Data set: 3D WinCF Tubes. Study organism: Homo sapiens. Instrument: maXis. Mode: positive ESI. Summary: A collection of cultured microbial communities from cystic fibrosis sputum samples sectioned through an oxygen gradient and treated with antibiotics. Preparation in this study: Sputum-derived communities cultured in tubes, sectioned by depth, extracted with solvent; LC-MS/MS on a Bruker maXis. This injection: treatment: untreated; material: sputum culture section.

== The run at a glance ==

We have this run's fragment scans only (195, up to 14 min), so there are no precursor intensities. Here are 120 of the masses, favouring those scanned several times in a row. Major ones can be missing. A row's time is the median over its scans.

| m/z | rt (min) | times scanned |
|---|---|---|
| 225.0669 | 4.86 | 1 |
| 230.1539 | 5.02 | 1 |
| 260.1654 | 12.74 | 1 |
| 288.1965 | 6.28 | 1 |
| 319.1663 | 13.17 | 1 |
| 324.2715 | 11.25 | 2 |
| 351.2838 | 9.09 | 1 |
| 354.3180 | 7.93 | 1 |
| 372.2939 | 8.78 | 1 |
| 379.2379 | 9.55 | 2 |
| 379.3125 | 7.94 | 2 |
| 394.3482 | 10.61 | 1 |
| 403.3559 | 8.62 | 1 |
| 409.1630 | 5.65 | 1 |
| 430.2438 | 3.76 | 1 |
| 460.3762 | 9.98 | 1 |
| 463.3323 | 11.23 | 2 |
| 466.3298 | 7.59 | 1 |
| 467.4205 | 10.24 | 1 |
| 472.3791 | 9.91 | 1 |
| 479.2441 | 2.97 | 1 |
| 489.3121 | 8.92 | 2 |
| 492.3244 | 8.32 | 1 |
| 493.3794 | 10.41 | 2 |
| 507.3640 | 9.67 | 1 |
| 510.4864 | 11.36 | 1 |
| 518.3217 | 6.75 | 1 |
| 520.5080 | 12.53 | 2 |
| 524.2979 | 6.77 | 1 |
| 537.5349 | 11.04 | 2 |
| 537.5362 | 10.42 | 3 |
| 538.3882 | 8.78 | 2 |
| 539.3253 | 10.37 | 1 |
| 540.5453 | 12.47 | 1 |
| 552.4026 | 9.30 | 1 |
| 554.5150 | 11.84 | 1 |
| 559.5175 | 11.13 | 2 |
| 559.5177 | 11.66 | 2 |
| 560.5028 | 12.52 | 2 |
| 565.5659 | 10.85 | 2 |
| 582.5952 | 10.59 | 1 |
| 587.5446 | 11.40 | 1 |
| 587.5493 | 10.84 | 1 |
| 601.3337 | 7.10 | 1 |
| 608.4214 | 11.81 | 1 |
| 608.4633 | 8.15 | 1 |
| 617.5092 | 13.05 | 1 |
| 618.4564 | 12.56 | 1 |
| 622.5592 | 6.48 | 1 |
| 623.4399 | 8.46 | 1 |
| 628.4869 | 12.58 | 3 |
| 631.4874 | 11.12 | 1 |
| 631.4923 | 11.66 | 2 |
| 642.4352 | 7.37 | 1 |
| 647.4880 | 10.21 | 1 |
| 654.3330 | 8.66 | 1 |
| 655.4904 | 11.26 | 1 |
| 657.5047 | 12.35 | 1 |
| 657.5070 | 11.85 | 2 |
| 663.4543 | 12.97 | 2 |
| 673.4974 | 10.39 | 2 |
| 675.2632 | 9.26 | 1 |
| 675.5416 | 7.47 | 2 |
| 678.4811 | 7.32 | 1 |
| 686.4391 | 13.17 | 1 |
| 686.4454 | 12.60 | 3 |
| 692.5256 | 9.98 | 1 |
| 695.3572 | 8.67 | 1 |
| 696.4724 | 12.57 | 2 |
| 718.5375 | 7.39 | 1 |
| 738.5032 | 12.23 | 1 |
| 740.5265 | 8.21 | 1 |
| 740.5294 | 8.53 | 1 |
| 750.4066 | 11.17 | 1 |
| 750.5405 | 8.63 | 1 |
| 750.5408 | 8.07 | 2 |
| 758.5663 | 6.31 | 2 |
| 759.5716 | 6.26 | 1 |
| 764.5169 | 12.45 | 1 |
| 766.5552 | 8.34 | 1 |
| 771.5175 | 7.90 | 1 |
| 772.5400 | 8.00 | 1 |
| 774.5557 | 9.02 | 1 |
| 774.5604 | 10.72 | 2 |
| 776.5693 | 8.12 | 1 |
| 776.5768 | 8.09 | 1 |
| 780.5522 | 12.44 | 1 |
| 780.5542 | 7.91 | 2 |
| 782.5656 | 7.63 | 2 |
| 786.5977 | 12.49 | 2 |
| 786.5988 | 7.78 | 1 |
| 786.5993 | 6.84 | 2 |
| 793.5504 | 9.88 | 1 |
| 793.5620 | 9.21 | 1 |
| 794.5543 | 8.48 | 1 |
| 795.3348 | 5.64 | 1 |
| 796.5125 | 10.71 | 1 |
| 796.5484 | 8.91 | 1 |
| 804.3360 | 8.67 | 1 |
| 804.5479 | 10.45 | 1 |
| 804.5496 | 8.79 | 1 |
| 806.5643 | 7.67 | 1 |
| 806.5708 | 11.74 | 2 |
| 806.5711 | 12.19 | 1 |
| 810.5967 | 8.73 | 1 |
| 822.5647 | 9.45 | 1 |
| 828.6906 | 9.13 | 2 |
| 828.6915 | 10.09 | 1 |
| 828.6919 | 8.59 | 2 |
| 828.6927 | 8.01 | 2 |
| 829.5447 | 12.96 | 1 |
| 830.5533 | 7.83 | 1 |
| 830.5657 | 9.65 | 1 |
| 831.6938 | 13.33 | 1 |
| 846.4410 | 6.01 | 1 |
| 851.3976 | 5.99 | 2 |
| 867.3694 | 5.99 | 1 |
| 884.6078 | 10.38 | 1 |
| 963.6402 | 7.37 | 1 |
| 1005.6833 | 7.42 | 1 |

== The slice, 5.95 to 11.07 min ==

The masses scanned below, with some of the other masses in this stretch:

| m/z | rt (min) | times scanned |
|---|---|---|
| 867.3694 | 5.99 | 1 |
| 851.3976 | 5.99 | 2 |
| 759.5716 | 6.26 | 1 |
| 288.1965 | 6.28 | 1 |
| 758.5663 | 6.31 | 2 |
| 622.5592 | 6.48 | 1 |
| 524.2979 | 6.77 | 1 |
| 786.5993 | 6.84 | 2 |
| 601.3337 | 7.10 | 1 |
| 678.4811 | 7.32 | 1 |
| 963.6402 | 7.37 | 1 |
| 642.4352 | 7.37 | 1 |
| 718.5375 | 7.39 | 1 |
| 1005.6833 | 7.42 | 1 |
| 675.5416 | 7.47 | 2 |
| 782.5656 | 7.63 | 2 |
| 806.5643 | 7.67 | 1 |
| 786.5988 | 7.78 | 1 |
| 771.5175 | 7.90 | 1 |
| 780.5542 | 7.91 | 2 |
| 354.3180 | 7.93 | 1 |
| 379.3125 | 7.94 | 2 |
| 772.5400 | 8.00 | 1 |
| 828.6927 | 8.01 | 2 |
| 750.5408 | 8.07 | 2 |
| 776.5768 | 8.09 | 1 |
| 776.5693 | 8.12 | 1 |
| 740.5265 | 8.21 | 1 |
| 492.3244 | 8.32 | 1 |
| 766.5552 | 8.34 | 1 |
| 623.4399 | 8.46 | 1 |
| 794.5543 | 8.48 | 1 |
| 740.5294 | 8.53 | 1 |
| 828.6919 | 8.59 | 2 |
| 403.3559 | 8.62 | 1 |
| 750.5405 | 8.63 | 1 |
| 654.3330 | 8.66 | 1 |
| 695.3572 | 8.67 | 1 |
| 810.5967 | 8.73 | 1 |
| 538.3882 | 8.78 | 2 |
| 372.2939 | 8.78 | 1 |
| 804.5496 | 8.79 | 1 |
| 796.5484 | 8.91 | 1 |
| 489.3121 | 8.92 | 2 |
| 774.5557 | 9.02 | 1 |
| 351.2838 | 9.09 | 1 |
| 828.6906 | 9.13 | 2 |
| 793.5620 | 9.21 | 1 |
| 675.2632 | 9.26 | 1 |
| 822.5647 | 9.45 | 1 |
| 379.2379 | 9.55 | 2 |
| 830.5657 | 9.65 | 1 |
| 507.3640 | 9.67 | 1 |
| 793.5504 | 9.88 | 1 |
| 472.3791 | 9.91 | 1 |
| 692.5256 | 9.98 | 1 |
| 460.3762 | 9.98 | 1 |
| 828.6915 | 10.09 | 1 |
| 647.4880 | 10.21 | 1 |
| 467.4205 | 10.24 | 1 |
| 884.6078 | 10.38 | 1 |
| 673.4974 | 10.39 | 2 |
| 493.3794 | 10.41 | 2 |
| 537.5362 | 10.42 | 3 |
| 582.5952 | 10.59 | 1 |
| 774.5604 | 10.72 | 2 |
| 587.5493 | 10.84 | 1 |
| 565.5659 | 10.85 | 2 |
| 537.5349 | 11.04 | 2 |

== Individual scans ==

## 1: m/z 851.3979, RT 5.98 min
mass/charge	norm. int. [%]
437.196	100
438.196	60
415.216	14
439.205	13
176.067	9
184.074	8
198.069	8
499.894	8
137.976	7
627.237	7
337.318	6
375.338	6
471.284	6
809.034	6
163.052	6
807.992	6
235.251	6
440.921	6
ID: Ion formula probably C48H60NaO12+. This scan alone may not settle the call. (p = 0.77).
Fragment ions: 415.216 = C17H35O11+

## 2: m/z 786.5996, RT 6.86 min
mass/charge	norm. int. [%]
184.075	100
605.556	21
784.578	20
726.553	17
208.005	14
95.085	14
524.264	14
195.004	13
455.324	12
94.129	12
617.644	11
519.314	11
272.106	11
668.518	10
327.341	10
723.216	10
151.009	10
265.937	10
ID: Ion formula probably C44H85NO8P+. (p = 0.74).
Fragment ions: 95.085 = C7H11+; 195.004 = C5H8O6P+; 455.324 = C26H48O4P+

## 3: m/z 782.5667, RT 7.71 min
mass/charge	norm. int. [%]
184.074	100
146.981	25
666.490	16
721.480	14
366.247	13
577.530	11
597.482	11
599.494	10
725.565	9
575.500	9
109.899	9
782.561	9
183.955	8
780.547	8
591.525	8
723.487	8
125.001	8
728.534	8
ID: Probably PC 36:4, C44H80NO8P, as [M+H]+. (p = 0.74).
Fragment ions: 575.500 = C37H67O4+; 728.534 = C44H75NO5P+; 782.561 = precursor

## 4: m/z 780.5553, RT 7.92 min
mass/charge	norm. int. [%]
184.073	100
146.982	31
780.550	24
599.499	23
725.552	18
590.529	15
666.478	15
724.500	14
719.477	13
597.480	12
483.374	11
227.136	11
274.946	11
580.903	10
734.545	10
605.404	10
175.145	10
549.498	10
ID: Ion formula probably C44H79NO8P+. (p = 0.74).
Fragment ions: 146.982 = C4H4O4P+; 599.499 = C39H67O4+; 666.478 = C38H69NO6P+; 734.545 = C43H77NO6P+; 780.550 = precursor

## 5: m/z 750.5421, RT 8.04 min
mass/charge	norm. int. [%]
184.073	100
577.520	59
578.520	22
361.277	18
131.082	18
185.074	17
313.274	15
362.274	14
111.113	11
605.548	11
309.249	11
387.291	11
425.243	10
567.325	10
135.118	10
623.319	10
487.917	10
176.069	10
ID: Ion formula probably C43H77NO7P+. (p = 0.57).
Fragment ions: 176.069 = C10H10NO2+; 313.274 = C19H37O3+; 425.243 = C23H38O5P+; 605.548 = C39H73O4+

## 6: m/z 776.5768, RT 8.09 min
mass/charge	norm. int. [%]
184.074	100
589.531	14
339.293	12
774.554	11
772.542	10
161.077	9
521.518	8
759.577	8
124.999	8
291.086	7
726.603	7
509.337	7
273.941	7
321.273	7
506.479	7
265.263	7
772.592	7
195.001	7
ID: Likely formula C42H82NO9P ([M+H]+, ion C42H83NO9P+). (p = 0.75). Class: Glycerophospholipids.
Fragment ions: 124.999 = C2H6O4P+; 291.086 = C15H15O6+; 589.531 = C35H74O4P+

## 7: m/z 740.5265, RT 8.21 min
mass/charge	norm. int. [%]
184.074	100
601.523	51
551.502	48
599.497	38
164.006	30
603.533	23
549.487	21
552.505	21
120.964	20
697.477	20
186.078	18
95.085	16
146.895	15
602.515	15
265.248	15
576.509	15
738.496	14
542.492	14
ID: Ion formula probably C41H75NO8P+. This scan alone may not settle the call. (p = 0.83).
Fragment ions: 95.085 = C7H11+; 542.492 = C36H64NO2+; 549.487 = C35H65O4+; 551.502 = C35H67O4+; 602.515 = C38H68NO4+; 603.533 = C39H71O4+; 697.477 = C39H70O8P+

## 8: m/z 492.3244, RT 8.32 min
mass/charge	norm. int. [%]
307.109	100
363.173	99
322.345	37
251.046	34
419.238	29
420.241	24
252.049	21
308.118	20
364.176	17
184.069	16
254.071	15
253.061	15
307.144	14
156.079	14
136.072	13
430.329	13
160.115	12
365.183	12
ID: Ion formula probably C28H47NO4P+. This ion alone may not settle the call. (p = 0.60).
Fragment ions: 156.079 = C4H15NO3P+; 253.061 = C12H14O4P+; 307.109 = C16H20O4P+; 307.144 = C17H24O3P+; 322.345 = C22H44N+; 363.173 = C20H28O4P+

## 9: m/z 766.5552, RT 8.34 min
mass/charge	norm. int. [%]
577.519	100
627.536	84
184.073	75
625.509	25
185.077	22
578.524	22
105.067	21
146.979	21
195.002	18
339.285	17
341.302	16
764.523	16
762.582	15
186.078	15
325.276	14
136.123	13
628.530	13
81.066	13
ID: Ion formula probably C40H81NO10P+. (p = 0.74).
Fragment ions: 341.302 = C21H41O3+; 577.519 = C37H69O4+; 625.509 = C34H74O7P+

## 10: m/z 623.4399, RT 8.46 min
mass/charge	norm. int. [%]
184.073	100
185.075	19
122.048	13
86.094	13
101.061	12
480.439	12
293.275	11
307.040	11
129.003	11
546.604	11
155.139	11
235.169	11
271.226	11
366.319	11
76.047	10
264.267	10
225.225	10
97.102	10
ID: Tentatively the lipid PC 23:1 (C31H60NO8P, [M+NH4]+). This scan alone may not settle the call. (p = 0.68).
Fragment ions: 97.102 = C7H13+; 235.169 = C15H23O2+; 264.267 = C18H34N+; 271.226 = C16H31O3+; 480.439 = C30H58NO3+

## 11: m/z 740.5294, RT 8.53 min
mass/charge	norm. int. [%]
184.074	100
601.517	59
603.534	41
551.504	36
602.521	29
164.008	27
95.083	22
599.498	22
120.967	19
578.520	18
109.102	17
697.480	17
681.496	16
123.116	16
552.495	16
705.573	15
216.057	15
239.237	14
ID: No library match. Formula candidates: C39H75NNaO10+, score 0.08.

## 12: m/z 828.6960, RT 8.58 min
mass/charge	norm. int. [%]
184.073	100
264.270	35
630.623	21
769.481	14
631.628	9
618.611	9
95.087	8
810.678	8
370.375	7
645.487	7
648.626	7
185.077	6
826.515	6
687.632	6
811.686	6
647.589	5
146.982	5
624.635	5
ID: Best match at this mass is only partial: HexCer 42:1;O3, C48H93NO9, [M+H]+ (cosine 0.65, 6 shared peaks). No formula scored well.

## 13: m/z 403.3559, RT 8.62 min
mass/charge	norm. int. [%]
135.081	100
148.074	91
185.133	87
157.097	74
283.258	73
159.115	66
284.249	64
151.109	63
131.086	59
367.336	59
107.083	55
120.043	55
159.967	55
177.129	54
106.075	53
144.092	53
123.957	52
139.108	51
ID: Ion formula probably C27H47O2+. Much of the strong signal is not assigned to this ion.

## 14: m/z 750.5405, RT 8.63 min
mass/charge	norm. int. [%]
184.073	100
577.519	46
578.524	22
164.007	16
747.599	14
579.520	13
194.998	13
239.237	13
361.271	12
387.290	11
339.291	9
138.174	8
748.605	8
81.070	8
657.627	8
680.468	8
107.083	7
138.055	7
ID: Ion formula probably C43H77NO7P+. (p = 0.60).
Fragment ions: 81.070 = C6H9+; 138.055 = C7H8NO2+; 239.237 = C16H31O+; 361.271 = C23H37O3+; 387.290 = C25H39O3+; 577.519 = C37H69O4+; 680.468 = C38H67NO7P+

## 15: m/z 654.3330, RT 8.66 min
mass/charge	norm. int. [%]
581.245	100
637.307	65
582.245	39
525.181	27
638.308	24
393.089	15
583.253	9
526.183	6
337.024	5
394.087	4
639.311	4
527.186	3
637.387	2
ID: Ion formula probably C33H54NO8P2+. The call may need more than this one scan. (p = 0.52).
Fragment ions: 525.181 = C25H35O8P2+; 581.245 = C29H43O8P2+; 583.253 = C29H45O8P2+; 637.307 = C33H51O8P2+
Possible structures for C33H50O8P2 [M+NH4]+ (probability): CC(C)(C)c1ccc(OP2(=O)OCC3(CO2)COP(=O)(Oc2ccc(C(C)(C)C)cc2C(C)(C)C)OC3)c(C(C)(C)C)c1 0.25; something else 0.75

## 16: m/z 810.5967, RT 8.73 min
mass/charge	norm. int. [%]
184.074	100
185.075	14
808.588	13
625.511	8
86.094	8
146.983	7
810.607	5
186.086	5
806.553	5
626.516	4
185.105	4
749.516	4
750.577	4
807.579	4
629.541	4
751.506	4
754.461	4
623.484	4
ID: Likely formula C46H84NO8P ([M+H]+, ion C46H85NO8P+). (p = 0.88). Class: Glycerophospholipids.
Fragment ions: 146.983 = C4H4O4P+; 625.511 = C34H74O7P+; 626.516 = C40H68NO4+; 750.577 = C44H81NO6P+; 810.607 = precursor

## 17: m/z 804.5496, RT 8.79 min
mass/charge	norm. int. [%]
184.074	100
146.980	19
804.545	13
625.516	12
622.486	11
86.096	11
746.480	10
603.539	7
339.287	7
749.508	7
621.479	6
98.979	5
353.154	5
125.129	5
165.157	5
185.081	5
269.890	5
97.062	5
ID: Likely formula C46H78NO8P ([M+H]+, ion C46H79NO8P+). (p = 0.81). Class: Glycerophospholipids.
Fragment ions: 86.096 = C5H12N+; 185.081 = C9H13O4+; 339.287 = C21H39O3+; 353.154 = C25H21O2+; 749.508 = C43H74O8P+; 804.545 = precursor

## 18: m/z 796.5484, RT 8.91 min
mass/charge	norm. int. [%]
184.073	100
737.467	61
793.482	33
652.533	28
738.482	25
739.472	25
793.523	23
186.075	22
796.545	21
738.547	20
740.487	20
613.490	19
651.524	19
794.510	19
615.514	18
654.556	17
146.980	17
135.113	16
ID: Ion formula probably C44H79NO9P+. (p = 0.57).
Fragment ions: 737.467 = C41H70O9P+; 740.487 = C40H71NO9P+; 796.545 = precursor

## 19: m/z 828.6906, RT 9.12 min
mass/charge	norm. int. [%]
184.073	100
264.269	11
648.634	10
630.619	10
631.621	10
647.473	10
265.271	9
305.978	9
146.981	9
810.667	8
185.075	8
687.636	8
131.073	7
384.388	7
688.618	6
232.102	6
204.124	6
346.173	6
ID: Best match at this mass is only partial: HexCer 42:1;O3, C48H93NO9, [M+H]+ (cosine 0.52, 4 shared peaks). No formula scored well.

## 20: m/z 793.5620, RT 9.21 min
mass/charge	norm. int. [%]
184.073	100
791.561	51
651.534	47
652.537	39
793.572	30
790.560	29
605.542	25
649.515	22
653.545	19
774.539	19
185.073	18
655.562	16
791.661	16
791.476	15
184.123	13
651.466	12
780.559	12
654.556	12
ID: Ion formula probably C45H79NO8P+. The selected precursor is its M+1 isotope peak. (p = 0.51)

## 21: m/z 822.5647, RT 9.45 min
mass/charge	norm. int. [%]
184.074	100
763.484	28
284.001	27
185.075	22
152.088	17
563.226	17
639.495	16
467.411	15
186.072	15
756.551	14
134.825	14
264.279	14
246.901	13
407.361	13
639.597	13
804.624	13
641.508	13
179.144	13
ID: Tentatively the lipid PC 38:6;O (C46H80NO9P, [M+H]+). (p = 0.64).
Fragment ions: 179.144 = C12H19O+; 407.361 = C23H52O3P+; 756.551 = C42H79NO8P+; 763.484 = C43H72O9P+

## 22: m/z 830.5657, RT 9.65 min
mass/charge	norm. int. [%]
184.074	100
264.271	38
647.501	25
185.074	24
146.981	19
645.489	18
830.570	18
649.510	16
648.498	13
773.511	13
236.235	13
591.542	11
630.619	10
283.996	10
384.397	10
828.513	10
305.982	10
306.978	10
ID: Tentatively the lipid PC 40:8 (C48H80NO8P, [M+H]+). (p = 0.58).
Fragment ions: 236.235 = C16H30N+; 283.996 = C10H7NO7P+; 645.489 = C43H65O4+; 773.511 = C45H74O8P+; 830.570 = precursor

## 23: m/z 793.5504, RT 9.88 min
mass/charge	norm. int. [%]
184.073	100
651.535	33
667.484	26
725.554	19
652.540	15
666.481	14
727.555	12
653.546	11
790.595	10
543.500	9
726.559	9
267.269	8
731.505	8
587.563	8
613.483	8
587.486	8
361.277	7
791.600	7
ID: Ion formula probably C44H78N2O8P+. This scan alone may not settle the call. (p = 0.71).
Fragment ions: 267.269 = C18H35O+; 666.481 = C38H69NO6P+; 731.505 = C42H72N2O6P+

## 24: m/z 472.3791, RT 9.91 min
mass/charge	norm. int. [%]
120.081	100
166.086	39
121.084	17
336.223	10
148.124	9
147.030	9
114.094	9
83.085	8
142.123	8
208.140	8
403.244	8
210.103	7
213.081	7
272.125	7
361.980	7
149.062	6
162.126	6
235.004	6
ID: Ion formula probably C30H50NO3+. (p = 0.79).
Fragment ions: 83.085 = C6H11+; 120.081 = C8H10N+; 142.123 = C8H16NO+; 162.126 = C11H16N+; 166.086 = C9H12NO2+

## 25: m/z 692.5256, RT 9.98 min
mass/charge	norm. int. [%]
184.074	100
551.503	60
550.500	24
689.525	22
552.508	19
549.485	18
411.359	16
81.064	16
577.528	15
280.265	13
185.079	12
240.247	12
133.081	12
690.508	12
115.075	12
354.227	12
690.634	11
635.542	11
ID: Ion formula probably C37H75NO8P+.

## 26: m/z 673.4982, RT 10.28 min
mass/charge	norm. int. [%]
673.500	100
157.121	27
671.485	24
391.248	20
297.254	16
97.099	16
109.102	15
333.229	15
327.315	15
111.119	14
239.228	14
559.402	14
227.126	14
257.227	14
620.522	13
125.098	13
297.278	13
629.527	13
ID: Ion formula probably C39H70NaO7+. This ion alone may not settle the call.

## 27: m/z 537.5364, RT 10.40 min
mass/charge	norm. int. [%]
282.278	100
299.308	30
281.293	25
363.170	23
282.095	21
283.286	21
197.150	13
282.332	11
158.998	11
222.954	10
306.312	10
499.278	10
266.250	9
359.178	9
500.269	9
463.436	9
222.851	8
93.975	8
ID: Ion formula probably C34H69N2O2+. (p = 0.57).
Fragment ions: 281.293 = C18H37N2+; 282.278 = C18H36NO+
Possible structures for C34H68N2O2 [M+H]+ (probability): N-[2-(hexadecanoylamino)ethyl]hexadecanamide, CCCCCCCCCCCCCCCC(=O)NCCNC(=O)CCCCCCCCCCCCCCC 0.29; 2-hexyl-N-[2-(2-hexyldecanoylamino)ethyl]decanamide, CCCCCCCCC(CCCCCC)C(=O)NCCNC(=O)C(CCCCCC)CCCCCCCC 0.03; something else 0.68

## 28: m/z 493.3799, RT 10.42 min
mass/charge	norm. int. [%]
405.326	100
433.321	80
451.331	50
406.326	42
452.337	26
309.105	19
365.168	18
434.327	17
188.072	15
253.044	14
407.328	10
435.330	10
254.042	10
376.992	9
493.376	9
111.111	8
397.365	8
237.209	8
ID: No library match. No formula scored well. Precursor loses C3H6 to 451.331.

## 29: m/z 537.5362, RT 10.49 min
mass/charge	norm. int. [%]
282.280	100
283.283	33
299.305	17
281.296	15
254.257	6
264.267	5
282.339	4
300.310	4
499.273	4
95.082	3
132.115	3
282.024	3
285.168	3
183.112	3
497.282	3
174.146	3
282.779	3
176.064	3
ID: Likely formula C34H68N2O2 ([M+H]+, ion C34H69N2O2+). This scan alone may not settle the call. (p = 0.70).
Fragment ions: 264.267 = C18H34N+; 281.296 = C18H37N2+; 282.280 = C18H36NO+; 299.305 = C18H39N2O+
Possible structures for C34H68N2O2 [M+H]+ (probability): N-[2-(hexadecanoylamino)ethyl]hexadecanamide, CCCCCCCCCCCCCCCC(=O)NCCNC(=O)CCCCCCCCCCCCCCC 0.24; 2-hexyl-N-[2-(2-hexyldecanoylamino)ethyl]decanamide, CCCCCCCCC(CCCCCC)C(=O)NCCNC(=O)C(CCCCCC)CCCCCCCC 0.03; something else 0.73

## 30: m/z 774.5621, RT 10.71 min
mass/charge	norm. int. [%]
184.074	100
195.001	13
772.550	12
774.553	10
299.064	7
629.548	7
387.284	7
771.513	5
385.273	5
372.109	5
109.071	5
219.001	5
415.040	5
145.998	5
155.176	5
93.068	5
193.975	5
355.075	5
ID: Tentatively the lipid PC 34:2;O (C42H80NO9P, [M+H]+). (p = 0.58).
Fragment ions: 299.064 = C13H16O6P+; 629.548 = C41H73O4+

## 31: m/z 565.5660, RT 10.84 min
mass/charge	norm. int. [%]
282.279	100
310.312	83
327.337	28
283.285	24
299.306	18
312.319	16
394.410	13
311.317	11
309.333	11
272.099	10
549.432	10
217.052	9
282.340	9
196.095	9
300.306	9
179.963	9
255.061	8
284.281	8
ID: Ion formula probably C36H73N2O2+.

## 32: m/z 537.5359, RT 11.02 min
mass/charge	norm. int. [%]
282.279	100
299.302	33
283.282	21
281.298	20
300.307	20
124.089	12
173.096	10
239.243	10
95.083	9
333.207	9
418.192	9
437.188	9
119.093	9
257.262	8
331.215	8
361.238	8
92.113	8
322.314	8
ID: Ion formula probably C34H69N2O2+. (p = 0.57).
Fragment ions: 282.279 = C18H36NO+; 299.302 = C18H39N2O+
Possible structures for C34H68N2O2 [M+H]+ (probability): N-[2-(hexadecanoylamino)ethyl]hexadecanamide, CCCCCCCCCCCCCCCC(=O)NCCNC(=O)CCCCCCCCCCCCCCC 0.20; something else 0.80

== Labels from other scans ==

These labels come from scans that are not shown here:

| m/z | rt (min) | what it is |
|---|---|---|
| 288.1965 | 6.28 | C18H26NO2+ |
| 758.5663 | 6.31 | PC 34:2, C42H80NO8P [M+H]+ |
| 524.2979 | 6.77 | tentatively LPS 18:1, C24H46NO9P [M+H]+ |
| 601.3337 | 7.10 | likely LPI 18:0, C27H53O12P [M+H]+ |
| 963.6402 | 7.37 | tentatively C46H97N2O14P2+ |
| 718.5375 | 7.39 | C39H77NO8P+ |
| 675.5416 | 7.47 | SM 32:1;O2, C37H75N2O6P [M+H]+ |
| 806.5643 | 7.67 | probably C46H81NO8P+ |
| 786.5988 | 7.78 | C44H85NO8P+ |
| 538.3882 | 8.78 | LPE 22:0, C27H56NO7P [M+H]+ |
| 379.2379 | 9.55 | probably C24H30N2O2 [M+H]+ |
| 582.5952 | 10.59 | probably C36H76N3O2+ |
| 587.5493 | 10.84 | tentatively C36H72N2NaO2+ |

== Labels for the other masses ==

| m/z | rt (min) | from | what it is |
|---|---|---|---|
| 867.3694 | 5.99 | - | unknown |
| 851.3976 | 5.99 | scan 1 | tentatively C48H60NaO12+ |
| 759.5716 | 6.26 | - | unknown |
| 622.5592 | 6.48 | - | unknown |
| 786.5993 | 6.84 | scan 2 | tentatively C44H85NO8P+ |
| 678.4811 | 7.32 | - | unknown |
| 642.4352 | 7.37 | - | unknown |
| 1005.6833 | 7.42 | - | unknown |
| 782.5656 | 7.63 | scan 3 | likely PC 36:4, C44H80NO8P [M+H]+ |
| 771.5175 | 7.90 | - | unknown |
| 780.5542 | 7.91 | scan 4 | tentatively C44H79NO8P+ |
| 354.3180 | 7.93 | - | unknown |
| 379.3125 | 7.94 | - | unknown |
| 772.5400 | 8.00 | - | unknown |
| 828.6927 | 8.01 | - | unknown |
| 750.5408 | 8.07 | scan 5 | tentatively C43H77NO7P+ |
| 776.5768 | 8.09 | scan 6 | probably C42H82NO9P [M+H]+ |
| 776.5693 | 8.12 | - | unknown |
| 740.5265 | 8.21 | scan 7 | tentatively C41H75NO8P+ |
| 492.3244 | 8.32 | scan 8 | tentatively C28H47NO4P+ |
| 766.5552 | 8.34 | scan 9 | tentatively C40H81NO10P+ |
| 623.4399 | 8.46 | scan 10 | tentatively PC 23:1, C31H60NO8P [M+NH4]+ |
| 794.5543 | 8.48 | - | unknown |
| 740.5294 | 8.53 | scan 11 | unknown |
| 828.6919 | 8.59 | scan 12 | unknown |
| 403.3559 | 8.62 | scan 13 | tentatively C27H47O2+ (the spectrum may be mixed) |
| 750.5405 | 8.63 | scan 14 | tentatively C43H77NO7P+ |
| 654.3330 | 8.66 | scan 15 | tentatively C33H54NO8P2+ |
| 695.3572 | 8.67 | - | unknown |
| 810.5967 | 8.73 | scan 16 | probably C46H84NO8P [M+H]+ |
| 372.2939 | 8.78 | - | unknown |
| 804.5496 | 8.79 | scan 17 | probably C46H78NO8P [M+H]+ |
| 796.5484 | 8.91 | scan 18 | tentatively C44H79NO9P+ |
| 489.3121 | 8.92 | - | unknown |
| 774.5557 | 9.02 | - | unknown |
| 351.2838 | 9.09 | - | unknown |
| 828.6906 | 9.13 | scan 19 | unknown |
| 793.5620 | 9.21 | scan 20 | perhaps an isotope peak of C45H79NO8P+ |
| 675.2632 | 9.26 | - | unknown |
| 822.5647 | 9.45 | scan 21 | tentatively PC 38:6;O, C46H80NO9P [M+H]+ |
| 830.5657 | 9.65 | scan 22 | tentatively PC 40:8, C48H80NO8P [M+H]+ |
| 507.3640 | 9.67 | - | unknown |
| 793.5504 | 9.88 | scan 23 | tentatively C44H78N2O8P+ |
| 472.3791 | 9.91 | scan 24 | tentatively C30H50NO3+ |
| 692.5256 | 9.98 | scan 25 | tentatively C37H75NO8P+ |
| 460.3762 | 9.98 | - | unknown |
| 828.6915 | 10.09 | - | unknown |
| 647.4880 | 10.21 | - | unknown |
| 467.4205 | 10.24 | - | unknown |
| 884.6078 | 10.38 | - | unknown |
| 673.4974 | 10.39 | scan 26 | tentatively C39H70NaO7+ |
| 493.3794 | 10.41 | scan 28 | unknown |
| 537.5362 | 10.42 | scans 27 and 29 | probably C34H68N2O2 [M+H]+ |
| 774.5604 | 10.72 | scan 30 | tentatively PC 34:2;O, C42H80NO9P [M+H]+ |
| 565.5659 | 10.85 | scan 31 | tentatively C36H73N2O2+ |
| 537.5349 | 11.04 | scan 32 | tentatively C34H69N2O2+ |